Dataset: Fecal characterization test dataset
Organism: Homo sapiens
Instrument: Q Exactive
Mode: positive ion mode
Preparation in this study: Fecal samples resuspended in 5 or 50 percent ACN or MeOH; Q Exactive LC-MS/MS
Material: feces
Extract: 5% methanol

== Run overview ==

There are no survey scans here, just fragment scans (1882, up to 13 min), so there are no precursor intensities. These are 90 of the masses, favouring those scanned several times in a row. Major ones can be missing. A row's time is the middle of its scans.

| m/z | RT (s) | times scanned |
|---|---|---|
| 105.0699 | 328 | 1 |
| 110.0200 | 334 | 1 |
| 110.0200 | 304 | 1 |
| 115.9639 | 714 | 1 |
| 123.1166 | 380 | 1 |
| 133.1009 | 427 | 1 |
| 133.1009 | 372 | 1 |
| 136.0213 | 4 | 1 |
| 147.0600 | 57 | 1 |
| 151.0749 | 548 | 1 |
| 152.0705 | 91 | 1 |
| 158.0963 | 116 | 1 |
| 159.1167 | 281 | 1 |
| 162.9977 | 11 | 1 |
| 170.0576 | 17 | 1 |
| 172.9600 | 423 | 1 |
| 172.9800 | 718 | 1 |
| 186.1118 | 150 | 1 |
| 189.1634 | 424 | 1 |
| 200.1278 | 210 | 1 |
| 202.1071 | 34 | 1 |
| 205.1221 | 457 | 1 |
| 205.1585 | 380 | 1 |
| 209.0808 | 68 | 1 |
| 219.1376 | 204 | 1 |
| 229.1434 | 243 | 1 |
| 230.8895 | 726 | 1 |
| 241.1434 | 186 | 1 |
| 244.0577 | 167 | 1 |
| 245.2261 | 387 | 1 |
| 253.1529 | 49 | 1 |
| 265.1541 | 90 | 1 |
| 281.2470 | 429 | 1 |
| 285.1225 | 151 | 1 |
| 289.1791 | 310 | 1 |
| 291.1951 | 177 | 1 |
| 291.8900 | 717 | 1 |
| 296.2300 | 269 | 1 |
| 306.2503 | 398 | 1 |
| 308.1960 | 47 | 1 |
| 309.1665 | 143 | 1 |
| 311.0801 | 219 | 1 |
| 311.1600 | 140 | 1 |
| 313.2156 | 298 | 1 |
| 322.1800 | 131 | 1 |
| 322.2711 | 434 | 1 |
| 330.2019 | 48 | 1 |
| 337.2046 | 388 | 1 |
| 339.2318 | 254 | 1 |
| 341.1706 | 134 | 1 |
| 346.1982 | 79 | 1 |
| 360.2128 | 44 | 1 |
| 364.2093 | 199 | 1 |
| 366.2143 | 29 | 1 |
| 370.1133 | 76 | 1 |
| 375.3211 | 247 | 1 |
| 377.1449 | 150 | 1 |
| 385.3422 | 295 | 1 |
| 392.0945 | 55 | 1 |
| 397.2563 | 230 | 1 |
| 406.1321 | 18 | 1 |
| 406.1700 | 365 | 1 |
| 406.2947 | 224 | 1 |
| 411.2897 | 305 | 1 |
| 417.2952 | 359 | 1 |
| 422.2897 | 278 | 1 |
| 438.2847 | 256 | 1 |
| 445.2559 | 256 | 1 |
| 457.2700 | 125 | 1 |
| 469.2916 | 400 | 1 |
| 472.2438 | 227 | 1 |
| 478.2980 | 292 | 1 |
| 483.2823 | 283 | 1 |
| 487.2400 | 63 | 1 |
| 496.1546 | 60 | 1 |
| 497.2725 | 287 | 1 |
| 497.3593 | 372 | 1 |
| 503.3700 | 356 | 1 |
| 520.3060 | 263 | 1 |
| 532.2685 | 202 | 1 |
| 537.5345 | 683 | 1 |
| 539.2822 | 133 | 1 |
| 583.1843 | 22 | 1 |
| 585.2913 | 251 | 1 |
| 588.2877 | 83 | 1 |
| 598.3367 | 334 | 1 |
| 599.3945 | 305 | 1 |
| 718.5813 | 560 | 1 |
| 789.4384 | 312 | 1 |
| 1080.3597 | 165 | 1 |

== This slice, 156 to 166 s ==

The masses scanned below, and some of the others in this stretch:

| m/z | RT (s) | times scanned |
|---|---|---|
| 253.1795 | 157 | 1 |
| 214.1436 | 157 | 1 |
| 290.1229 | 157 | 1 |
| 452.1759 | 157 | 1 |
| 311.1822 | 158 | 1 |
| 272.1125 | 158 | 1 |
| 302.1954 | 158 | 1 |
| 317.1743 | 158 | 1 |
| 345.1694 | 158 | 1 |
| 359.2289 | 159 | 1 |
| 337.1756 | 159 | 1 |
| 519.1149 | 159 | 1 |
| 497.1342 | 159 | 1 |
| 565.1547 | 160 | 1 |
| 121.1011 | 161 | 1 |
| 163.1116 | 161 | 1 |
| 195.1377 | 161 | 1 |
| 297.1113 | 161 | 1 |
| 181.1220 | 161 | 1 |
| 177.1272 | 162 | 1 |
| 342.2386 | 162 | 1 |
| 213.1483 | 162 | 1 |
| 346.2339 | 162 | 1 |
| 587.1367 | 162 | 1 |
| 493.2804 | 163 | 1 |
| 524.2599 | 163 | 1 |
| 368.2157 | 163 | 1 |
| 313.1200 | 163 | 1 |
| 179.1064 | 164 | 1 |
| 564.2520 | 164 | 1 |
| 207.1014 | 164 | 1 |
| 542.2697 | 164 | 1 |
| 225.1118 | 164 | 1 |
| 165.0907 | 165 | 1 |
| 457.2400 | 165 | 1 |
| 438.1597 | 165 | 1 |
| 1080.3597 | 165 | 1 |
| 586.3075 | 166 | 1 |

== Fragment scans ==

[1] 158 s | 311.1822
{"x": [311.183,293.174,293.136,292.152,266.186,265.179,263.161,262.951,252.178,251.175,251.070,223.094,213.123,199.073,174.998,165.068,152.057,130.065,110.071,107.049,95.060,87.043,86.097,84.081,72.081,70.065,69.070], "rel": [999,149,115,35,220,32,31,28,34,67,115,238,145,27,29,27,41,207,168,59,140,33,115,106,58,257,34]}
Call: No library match. Formula: undetermined. Small ions: 130.065 C9H8N+, 110.071 C5H8N3+, 107.049 C7H7O+, 95.060 C5H7N2+, 87.043 C4H7O2+, 86.097 C5H12N+, 84.081 C5H10N+, 72.081 C4H10N+, 70.065 C4H8N+, 69.070 C5H9+. Commonly read as 130.065 (indole methylene), 110.071 (histidine immonium), 86.097 (leucine or isoleucine immonium), though other structures fit.

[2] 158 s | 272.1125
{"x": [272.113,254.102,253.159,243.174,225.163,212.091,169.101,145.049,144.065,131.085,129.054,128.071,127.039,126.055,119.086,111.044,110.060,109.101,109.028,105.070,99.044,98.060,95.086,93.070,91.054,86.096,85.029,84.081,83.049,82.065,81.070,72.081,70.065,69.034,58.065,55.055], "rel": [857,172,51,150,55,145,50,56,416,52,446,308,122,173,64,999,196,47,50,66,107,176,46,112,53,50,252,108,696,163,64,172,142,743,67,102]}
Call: The ion is C12H18NO6+.
Assigned peaks: 55.055 C4H7+ | 58.065 C3H8N+ | 69.034 C4H5O+ | 70.065 C4H8N+ | 72.081 C4H10N+ | 81.070 C6H9+ (C6H9NO6 lost) | 82.065 C5H8N+ (C7H10O6 lost) | 83.049 C5H7O+ (C7H11NO5 lost) | 84.081 C5H10N+ (C7H8O6 lost) | 85.029 C4H5O2+ (C8H13NO4 lost) | 86.096 C5H12N+ (C7H6O6 lost) | 91.054 C7H7+ (C5H11NO6 lost) | 93.070 C7H9+ (C5H9NO6 lost) | 95.086 C7H11+ (C5H7NO6 lost) | 98.060 C5H8NO+ (C7H10O5 lost) | 99.044 C5H7O2+ (C7H11NO4 lost) | 105.070 C8H9+ (C4H9NO6 lost) | 109.028 C6H5O2+ (C6H13NO4 lost) | 109.101 C8H13+ (C4H5NO6 lost) | 110.060 C6H8NO+ (C6H10O5 lost) | 111.044 C6H7O2+ (C6H11NO4 lost) | 119.086 C9H11+ (C3H7NO6 lost) | 126.055 C6H8NO2+ (C6H10O4 lost) | 127.039 C6H7O3+ (C6H11NO3 lost) | 128.071 C6H10NO2+ (C6H8O4 lost) | 129.054 C6H9O3+ (C6H9NO3 lost) | 131.085 C10H11+ (C2H7NO6 lost) | 144.065 C6H10NO3+ (C6H8O3 lost) | 145.049 C6H9O4+ (C6H9NO2 lost) | 212.091 C10H14NO4+ (C2H4O2 lost) | 254.102 C12H16NO5+ (H2O lost) | 272.113 C12H18NO6+ (precursor)

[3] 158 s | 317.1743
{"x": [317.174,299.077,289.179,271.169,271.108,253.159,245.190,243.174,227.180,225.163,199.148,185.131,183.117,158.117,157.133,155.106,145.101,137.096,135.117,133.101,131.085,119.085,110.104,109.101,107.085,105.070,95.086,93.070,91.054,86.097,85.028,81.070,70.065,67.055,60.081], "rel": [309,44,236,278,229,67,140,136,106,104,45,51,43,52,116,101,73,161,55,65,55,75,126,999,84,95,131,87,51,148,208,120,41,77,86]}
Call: Precursor ion composition C19H25O4+; no structure assigned.
Assigned peaks: 67.055 C5H7+ | 81.070 C6H9+ | 85.028 C4H5O2+ | 91.054 C7H7+ | 93.070 C7H9+ | 95.086 C7H11+ | 105.070 C8H9+ | 107.085 C8H11+ | 109.101 C8H13+ | 119.085 C9H11+ (C10H14O4 lost) | 131.085 C10H11+ (C9H14O4 lost) | 133.101 C10H13+ (C9H12O4 lost) | 135.117 C10H15+ (C9H10O4 lost) | 137.096 C9H13O+ (C10H12O3 lost) | 145.101 C11H13+ (C8H12O4 lost) | 155.106 C9H15O2+ (C10H10O2 lost) | 183.117 C14H15+ (C5H10O4 lost) | 185.131 C14H17+ (C5H8O4 lost) | 199.148 C15H19+ (C4H6O4 lost) | 225.163 C17H21+ (C2H4O4 lost) | 227.180 C17H23+ (C2H2O4 lost) | 243.174 C17H23O+ (C2H2O3 lost) | 245.190 C17H25O+ (C2O3 lost) | 253.159 C18H21O+ (CH2O2 + H2O lost) | 271.169 C18H23O2+ (CH2O2 lost) | 289.179 C18H25O3+ (CO lost) | 317.174 C19H25O4+ (precursor)

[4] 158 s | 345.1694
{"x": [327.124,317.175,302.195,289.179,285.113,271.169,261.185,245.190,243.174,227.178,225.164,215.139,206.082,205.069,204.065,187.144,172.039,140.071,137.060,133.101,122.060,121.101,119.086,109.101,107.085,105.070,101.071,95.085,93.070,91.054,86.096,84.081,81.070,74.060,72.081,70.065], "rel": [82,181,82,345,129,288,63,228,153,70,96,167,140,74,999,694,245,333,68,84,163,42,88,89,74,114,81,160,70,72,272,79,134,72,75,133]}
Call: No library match. Formula: undetermined. Losses from the precursor: CO to 317.175, C2H2O3 to 271.169. Small ions: 140.071 C7H10NO2+, 133.101 C10H13+, 122.060 C7H8NO+, 119.086 C9H11+, 109.101 C8H13+, 107.085 C8H11+, 105.070 C8H9+, 101.071 C4H9N2O+, 95.085 C7H11+, 93.070 C7H9+, 91.054 C7H7+, 86.096 C5H12N+, 84.081 C5H10N+, 81.070 C6H9+, 74.060 C3H8NO+, 72.081 C4H10N+, 70.065 C4H8N+. Commonly read as 86.096 (leucine or isoleucine immonium), though other structures fit.

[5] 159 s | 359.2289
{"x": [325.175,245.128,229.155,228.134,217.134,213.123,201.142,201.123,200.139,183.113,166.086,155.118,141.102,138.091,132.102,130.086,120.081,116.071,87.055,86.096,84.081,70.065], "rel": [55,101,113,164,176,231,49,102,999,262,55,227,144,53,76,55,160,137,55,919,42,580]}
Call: Tentatively Asn-Leu-Ile, CCC(C)C(NC(=O)C(CC(C)C)NC(=O)C(N)CC(N)=O)C(=O)O or a related isomer (C16H30N4O5, [M+H]+).
Assigned peaks: 70.065 C4H8N+ | 84.081 C5H10N+ | 86.096 C5H12N+ | 87.055 C3H7N2O+ | 116.071 C5H10NO2+ | 120.081 C8H10N+ | 130.086 C6H12NO2+ | 132.102 C6H14NO2+ | 138.091 C8H12NO+ | 141.102 C7H13N2O+ | 155.118 C8H15N2O+ | 166.086 C9H12NO2+ (C7H19N3O3 lost) | 183.113 C9H15N2O2+ (C7H16N2O3 lost) | 200.139 C9H18N3O2+ (C7H13NO3 lost) | 201.123 C9H17N2O3+ (C7H14N2O2 lost) | 213.123 C10H17N2O3+ (C6H14N2O2 lost) | 217.134 C13H17N2O+ | 228.134 C10H18N3O3+ (C6H13NO2 lost) | 229.155 C11H21N2O3+ (C5H10N2O2 lost) | 245.128 C14H17N2O2+

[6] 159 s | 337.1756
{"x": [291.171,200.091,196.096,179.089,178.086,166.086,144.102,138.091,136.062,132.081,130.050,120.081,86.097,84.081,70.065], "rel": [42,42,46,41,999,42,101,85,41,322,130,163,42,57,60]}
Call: Likely formula C17H24N2O5 ([M+H]+, ion C17H25N2O5+). Likely class: Carboxylic acids and derivatives.
Structure candidates for C17H24N2O5 [M+H]+, most likely first: CC(C)CC(NC(=O)C(Cc1ccccc1)NCC(=O)O)C(=O)O, p=0.49 | CC(C)CC(NC(=O)CNC(Cc1ccccc1)C(=O)O)C(=O)O (in silico), p=0.05 | none of these, p=0.46
Assigned peaks: 70.065 C4H8N+ | 84.081 C5H10N+ | 86.097 C5H12N+ | 120.081 C8H10N+ | 130.050 C5H8NO3+ | 132.081 C9H10N+ | 138.091 C8H12NO+ (C9H13NO4 lost) | 144.102 C7H14NO2+ (C10H11NO3 lost) | 166.086 C9H12NO2+ (C8H13NO3 lost) | 178.086 C10H12NO2+ (C7H13NO3 lost) | 196.096 C10H14NO3+ (C7H11NO2 lost) | 200.091 C9H14NO4+ (C8H11NO lost) | 291.171 C16H23N2O3+ (CH2O2 lost)

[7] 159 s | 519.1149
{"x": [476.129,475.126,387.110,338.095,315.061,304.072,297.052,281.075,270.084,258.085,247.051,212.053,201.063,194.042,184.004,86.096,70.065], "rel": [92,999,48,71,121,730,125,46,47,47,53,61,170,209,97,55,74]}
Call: Likely formula C20H24N4O9S ([M+Na]+, ion C20H24N4NaO9S+). Another ion of the same compound would help confirm this.
Assigned peaks: 70.065 C4H8N+ | 86.096 C5H12N+ | 194.042 C7H9NNaO4+ | 201.063 C9H10N2NaO2+ | 258.085 C11H13N3NaO3+ | 270.084 C12H13N3NaO3+ | 475.126 C19H24N4NaO7S+ (CO2 lost)

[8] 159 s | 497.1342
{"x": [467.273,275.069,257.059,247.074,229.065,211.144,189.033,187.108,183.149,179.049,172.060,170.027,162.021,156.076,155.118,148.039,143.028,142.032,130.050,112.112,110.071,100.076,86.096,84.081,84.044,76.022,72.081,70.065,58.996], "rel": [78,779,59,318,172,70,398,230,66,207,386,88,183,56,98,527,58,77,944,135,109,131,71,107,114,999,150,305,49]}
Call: Elutes with scan 7, and together they fit one molecule, C20H24N4O9S, as [M+Na]+ there and [M+H]+ here. The ion is then C20H25N4O9S+.
Structure candidates for C20H24N4O9S [M+H]+, most likely first: CC(=O)NC(CCC(=O)NC(CSC(=O)c1ccccc1NC=O)C(=O)NCC(=O)O)C(=O)O (in silico), p=0.17 | none of these, p=0.83
Assigned peaks: 58.996 C2H3S+ | 70.065 C4H8N+ | 72.081 C4H10N+ | 76.022 C2H6NS+ | 84.044 C4H6NO+ | 84.081 C5H10N+ | 86.096 C5H12N+ | 100.076 C5H10NO+ | 110.071 C5H8N3+ | 112.112 C7H14N+ | 130.050 C5H8NO3+ | 142.032 C6H8NOS+ | 143.028 C5H7N2OS+ | 148.039 C8H6NO2+ | 155.118 C8H15N2O+ | 156.076 C6H10N3O2+ | 162.021 C5H8NO3S+ | 170.027 C7H8NO2S+ | 172.060 C7H10NO4+ | 183.149 C10H19N2O+ | 187.108 C8H15N2O3+ | 211.144 C11H19N2O2+

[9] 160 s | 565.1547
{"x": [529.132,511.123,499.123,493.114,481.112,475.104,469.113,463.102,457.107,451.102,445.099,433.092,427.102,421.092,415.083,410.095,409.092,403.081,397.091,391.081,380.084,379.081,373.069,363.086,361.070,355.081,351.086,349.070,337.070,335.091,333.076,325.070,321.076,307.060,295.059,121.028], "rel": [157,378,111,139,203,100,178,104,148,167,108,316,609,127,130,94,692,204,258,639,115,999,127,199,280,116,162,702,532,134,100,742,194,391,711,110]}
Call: [M+H]+ of Isoschaftoside (C26H28O14); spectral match. O=c1cc(-c2ccc(O)cc2)oc2c(C3OC(CO)C(O)C(O)C3O)c(O)c(C3OCC(O)C(O)C3O)c(O)c12 Could also be Schaftoside (O=c1cc(-c2ccc(O)cc2)oc2c(C3OCC(O)C(O)C3O)c(O)c(C3OC(CO)C(O)C(O)C3O)c(O)c12).
Assigned peaks: 295.059 C17H11O5+ | 307.060 C18H11O5+ | 325.070 C18H13O6+ | 337.070 C19H13O6+ | 351.086 C20H15O6+ | 355.081 C19H15O7+ | 397.091 C21H17O8+ (C5H12O6 lost) | 403.081 C23H15O7+ | 415.083 C24H15O7+ | 421.092 C23H17O8+ | 427.102 C22H19O9+ (C4H10O5 lost) | 433.092 C24H17O8+ | 451.102 C24H19O9+ | 463.102 C25H19O9+ | 481.112 C25H21O10+ | 493.114 C26H21O10+ | 499.123 C25H23O11+ | 511.123 C26H23O11+ (3 H2O lost) | 529.132 C26H25O12+ (2 H2O lost)

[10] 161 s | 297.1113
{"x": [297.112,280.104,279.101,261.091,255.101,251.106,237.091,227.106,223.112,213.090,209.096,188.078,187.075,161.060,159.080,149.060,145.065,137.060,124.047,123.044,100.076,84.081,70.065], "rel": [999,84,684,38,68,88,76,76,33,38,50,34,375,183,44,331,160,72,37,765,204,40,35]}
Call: Likely formula C18H16O4 ([M+H]+, ion C18H17O4+).
Structure candidates, most likely first: Oc1cc(O)cc(C=CC=CC=Cc2cc(O)cc(O)c2)c1 as [M+H]+, p=0.30 | 4'-Hydroxyenterolactone, O=C1OCC(Cc2ccc(O)c(O)c2)C1Cc1cccc(O)c1 as [M+H-H2O]+, p=0.04 | none of these, p=0.66
Assigned peaks: 123.044 C7H7O2+ (C11H10O2 lost) | 137.060 C8H9O2+ (C10H8O2 lost) | 145.065 C10H9O+ (C8H8O3 lost) | 149.060 C9H9O2+ (C9H8O2 lost) | 159.080 C11H11O+ (C7H6O3 lost) | 161.060 C10H9O2+ (C8H8O2 lost) | 187.075 C12H11O2+ (C6H6O2 lost) | 209.096 C15H13O+ (C3H4O3 lost) | 213.090 C14H13O2+ (C4H4O2 lost) | 223.112 C16H15O+ (C2H2O3 lost) | 227.106 C15H15O2+ (C3H2O2 lost) | 237.091 C16H13O2+ (C2H4O2 lost) | 251.106 C17H15O2+ (CH2O2 lost) | 255.101 C16H15O3+ (C2H2O lost) | 261.091 C18H13O2+ (2 H2O lost) | 279.101 C18H15O3+ (H2O lost) | 297.112 C18H17O4+ (precursor)

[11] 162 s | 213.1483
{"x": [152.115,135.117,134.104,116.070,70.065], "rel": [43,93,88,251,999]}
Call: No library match. Formula: undetermined. Small ions: 135.117 C10H15+.

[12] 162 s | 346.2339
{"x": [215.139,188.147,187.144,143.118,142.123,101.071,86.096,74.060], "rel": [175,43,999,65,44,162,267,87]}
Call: Likely formula C16H31N3O5 ([M+H]+, ion C16H32N3O5+).
Structure candidates for C16H31N3O5 [M+H]+, most likely first: Thr-Ile-Ile, CCC(C)C(NC(=O)C(NC(=O)C(N)C(C)O)C(C)CC)C(=O)O, p=0.13 | Thr-Ile-Leu, CCC(C)C(NC(=O)C(N)C(C)O)C(=O)NC(CC(C)C)C(=O)O, p=0.07 | Thr-Leu-Ile, CCC(C)C(NC(=O)C(CC(C)C)NC(=O)C(N)C(C)O)C(=O)O, p=0.05 | none of these, p=0.75
Assigned peaks: 74.060 C3H8NO+ | 86.096 C5H12N+ | 101.071 C4H9N2O+ | 142.123 C8H16NO+ | 143.118 C7H15N2O+ | 187.144 C9H19N2O2+ (C7H13NO3 lost) | 215.139 C10H19N2O3+ (C6H13NO2 lost)

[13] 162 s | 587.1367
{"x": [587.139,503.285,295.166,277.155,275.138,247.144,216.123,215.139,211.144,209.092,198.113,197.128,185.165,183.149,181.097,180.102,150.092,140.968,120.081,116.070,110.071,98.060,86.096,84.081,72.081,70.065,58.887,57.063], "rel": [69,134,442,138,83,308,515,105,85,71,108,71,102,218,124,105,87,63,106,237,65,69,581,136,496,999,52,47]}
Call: Comes out with scan 9, and together they fit one molecule, C26H28O14, as [M+H]+ there and [M+Na]+ here. Without that clue: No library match. Formula: undetermined. Small ions: 150.092 C9H12NO+, 120.081 C8H10N+, 116.070 C5H10NO2+, 110.071 C5H8N3+, 98.060 C5H8NO+, 86.096 C5H12N+, 84.081 C5H10N+, 72.081 C4H10N+, 70.065 C4H8N+. Commonly read as 86.096 (leucine or isoleucine immonium), 70.065 (proline immonium), though other structures fit.

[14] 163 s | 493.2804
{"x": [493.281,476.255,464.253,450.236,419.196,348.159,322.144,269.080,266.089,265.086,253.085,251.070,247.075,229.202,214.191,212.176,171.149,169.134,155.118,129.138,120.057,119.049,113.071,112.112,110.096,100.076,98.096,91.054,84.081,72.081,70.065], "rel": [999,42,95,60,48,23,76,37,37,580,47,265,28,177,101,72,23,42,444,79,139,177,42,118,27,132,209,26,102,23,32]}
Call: Tentatively O=C1C2c3cc(ccc3OC2c2ccc(O)cc2)C2CC(O)=NCCCN1CCCCNCCCN2 or a related isomer (C28H36N4O4, [M+H]+).
Structure candidates for C28H36N4O4 [M+H]+, most likely first: O=C1C2c3cc(ccc3OC2c2ccc(O)cc2)C2CC(O)=NCCCN1CCCCNCCCN2, p=0.35 | O=C1CC2NCCCNCCCCN(CCCN1)C(=O)C=Cc1ccc(O)c(c1)Oc1ccc2cc1, p=0.12 | O=C1CC2NCCCNCCCCN(CCCN1)C(=O)C1c3c(cccc32)OC1c1ccc(O)cc1, p=0.11 | O=C1CC2NCCCCNCCCN(CCCN1)C(=O)C1c3cc2ccc3OC1c1ccc(O)cc1, p=0.06 | none of these, p=0.36
Assigned peaks: 70.065 C4H8N+ | 72.081 C4H10N+ | 84.081 C5H10N+ | 91.054 C7H7+ | 98.096 C6H12N+ | 100.076 C5H10NO+ | 110.096 C7H12N+ | 112.112 C7H14N+ | 113.071 C5H9N2O+ | 119.049 C8H7O+ | 120.057 C8H8O+• | 129.138 C7H17N2+ | 155.118 C8H15N2O+ | 169.134 C9H17N2O+ | 171.149 C9H19N2O+ | 212.176 C11H22N3O+ | 214.191 C11H24N3O+ | 229.202 C11H25N4O+ | 247.075 C17H11O2+ | 251.070 C16H11O3+ | 253.085 C16H13O3+ | 265.086 C17H13O3+ | 269.080 C16H13O4+ | 322.144 C20H20NO3+ (C8H17N3O lost) | 348.159 C22H22NO3+ (C6H15N3O lost) | 419.196 C25H27N2O4+ (C3H10N2 lost) | 464.253 C27H34N3O4+ (CH3N lost) | 476.255 C28H34N3O4+ (NH3 lost) | 493.281 C28H37N4O4+ (precursor)

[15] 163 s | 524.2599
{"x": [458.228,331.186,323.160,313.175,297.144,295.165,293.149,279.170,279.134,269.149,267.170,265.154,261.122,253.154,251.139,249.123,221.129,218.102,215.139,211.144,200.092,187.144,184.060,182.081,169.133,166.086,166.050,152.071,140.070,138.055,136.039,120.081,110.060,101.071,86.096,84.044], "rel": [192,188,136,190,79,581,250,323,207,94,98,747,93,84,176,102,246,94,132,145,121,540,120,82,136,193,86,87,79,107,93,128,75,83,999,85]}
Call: The ion is C25H38N3O9+. Another ion of the same compound would help confirm this.
Assigned peaks: 84.044 C4H6NO+ | 86.096 C5H12N+ | 101.071 C4H9N2O+ | 110.060 C6H8NO+ | 120.081 C8H10N+ | 136.039 C7H6NO2+ | 138.055 C7H8NO2+ | 140.070 C7H10NO2+ | 152.071 C8H10NO2+ | 166.050 C8H8NO3+ | 166.086 C9H12NO2+ | 169.133 C9H17N2O+ | 182.081 C9H12NO3+ | 184.060 C8H10NO4+ | 187.144 C9H19N2O2+ | 200.092 C9H14NO4+ | 211.144 C11H19N2O2+ | 215.139 C10H19N2O3+ | 218.102 C9H16NO5+ | 221.129 C12H17N2O2+ | 249.123 C13H17N2O3+ | 251.139 C13H19N2O3+ | 253.154 C13H21N2O3+ | 261.122 C14H17N2O3+ | 265.154 C14H21N2O3+ | 267.170 C14H23N2O3+ | 269.149 C13H21N2O4+ | 279.134 C14H19N2O4+ | 279.170 C15H23N2O3+ | 293.149 C15H21N2O4+ | 295.165 C15H23N2O4+ | 297.144 C14H21N2O5+ | 313.175 C15H25N2O5+ | 323.160 C16H23N2O5+ | 331.186 C15H27N2O6+ (C10H11NO3 lost) | 458.228 C24H32N3O6+

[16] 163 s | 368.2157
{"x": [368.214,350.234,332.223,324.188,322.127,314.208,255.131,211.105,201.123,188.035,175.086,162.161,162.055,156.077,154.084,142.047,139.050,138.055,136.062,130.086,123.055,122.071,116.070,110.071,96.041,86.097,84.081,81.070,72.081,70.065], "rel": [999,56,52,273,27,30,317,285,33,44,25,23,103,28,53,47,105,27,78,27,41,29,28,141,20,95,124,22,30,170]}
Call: Elutes with scan 12, and together they fit one molecule, C16H31N3O5, as [M+H]+ there and [M+Na]+ here. So this ion is probably C16H31N3NaO5+.
Assigned peaks: 70.065 C4H8N+ | 72.081 C4H10N+ | 81.070 C6H9+ | 84.081 C5H10N+ | 86.097 C5H12N+ | 96.041 C3H7NNaO+ | 110.071 C5H8N3+ | 116.070 C5H10NO2+ | 122.071 C6H8N3+ | 123.055 C6H7N2O+ | 130.086 C6H12NO2+ | 136.062 C7H8N2O+• | 138.055 C7H8NO2+ | 139.050 C6H7N2O2+ | 142.047 C4H9NNaO3+ | 154.084 C6H13NNaO2+ | 156.077 C6H10N3O2+ | 162.055 C9H8NO2+ | 175.086 C10H11N2O+ | 201.123 C9H17N2O3+ (C7H14NNaO2 lost) | 211.105 C8H16N2NaO3+ (C8H15NO2 lost) | 255.131 C10H20N2NaO4+ (C6H11NO lost) | 314.208 C15H28N3O4+ (CH3NaO lost) | 368.214 C16H31N3NaO5+ (precursor)

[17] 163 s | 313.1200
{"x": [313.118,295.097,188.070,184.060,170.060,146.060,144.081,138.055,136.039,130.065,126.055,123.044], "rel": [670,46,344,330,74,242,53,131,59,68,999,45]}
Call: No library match. Formula: undetermined. Small ions: 144.081 C10H10N+, 138.055 C7H8NO2+, 130.065 C9H8N+, 126.055 C6H8NO2+.

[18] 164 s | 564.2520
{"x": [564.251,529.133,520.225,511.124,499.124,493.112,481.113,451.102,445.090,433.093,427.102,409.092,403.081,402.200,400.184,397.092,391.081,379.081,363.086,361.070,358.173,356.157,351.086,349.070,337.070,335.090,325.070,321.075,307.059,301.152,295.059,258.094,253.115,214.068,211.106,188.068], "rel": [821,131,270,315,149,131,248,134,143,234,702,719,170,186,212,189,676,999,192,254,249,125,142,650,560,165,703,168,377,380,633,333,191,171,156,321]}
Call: The ion is C25H39N3NaO10+. Another ion of the same compound would help confirm this.

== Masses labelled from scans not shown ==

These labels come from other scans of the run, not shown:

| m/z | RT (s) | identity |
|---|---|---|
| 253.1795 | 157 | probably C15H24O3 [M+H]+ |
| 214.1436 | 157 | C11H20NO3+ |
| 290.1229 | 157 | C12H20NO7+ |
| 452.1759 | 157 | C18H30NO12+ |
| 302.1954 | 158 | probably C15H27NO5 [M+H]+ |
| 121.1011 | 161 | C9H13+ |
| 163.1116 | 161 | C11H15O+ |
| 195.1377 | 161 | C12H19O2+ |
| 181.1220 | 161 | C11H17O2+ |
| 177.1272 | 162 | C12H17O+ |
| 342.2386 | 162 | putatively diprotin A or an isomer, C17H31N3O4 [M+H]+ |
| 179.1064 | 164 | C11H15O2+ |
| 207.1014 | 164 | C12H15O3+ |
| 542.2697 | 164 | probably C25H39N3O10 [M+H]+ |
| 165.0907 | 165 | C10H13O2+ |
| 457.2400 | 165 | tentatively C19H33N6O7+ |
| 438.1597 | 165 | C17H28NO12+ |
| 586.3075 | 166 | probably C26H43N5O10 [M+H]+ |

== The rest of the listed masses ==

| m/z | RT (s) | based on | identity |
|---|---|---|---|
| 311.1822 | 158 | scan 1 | no label |
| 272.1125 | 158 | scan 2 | C12H18NO6+ |
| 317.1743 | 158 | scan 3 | C19H25O4+ |
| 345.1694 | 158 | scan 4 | no label |
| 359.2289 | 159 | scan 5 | tentatively Asn-Leu-Ile or an isomer, C16H30N4O5 [M+H]+ |
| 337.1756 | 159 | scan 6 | probably C17H24N2O5 [M+H]+ |
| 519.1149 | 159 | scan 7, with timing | probably [M+Na]+ of the molecule that gives 497.1342 (C20H24N4O9S) |
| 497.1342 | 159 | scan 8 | probably C20H24N4O9S [M+H]+ |
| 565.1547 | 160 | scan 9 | putatively Isoschaftoside or an isomer, C26H28O14 [M+H]+ |
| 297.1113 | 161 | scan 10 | probably C18H16O4 [M+H]+ |
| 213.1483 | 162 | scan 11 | no label |
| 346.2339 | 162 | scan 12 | probably C16H31N3O5 [M+H]+ |
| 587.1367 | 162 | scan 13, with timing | probably [M+Na]+ of the molecule that gives 565.1547 (putatively Isoschaftoside or an isomer) |
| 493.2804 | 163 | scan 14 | tentatively O=C1C2c3cc(ccc3OC2c2ccc(O)cc2)C2CC(O)=NCCCN1CCCCNCCCN2 or an isomer, C28H36N4O4 [M+H]+ |
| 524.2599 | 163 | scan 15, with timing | probably [M+H-H2O]+ of the molecule that gives 542.2697 (C25H39N3O10) |
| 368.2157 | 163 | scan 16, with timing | probably [M+Na]+ of the molecule that gives 346.2339 (C16H31N3O5) |
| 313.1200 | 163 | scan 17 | no label |
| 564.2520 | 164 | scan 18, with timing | probably [M+Na]+ of the molecule that gives 542.2697 (C25H39N3O10) |
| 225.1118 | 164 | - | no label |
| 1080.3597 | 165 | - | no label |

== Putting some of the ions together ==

- At 159 s, 2 masses probably come from one molecule, C20H24N4O9S: 497.1342 [M+H]+ and 519.1149 [M+Na]+.
- At 160 s, 2 masses probably come from one molecule, putatively Isoschaftoside or an isomer (C26H28O14): 565.1547 [M+H]+ and 587.1367 [M+Na]+.
- At 162 s, 2 masses probably come from one molecule, C16H31N3O5: 346.2339 [M+H]+ and 368.2157 [M+Na]+.
- At 164 s, 3 masses probably come from one molecule, C25H39N3O10: 542.2697 [M+H]+, 564.2520 [M+Na]+ and 524.2599 [M+H-H2O]+.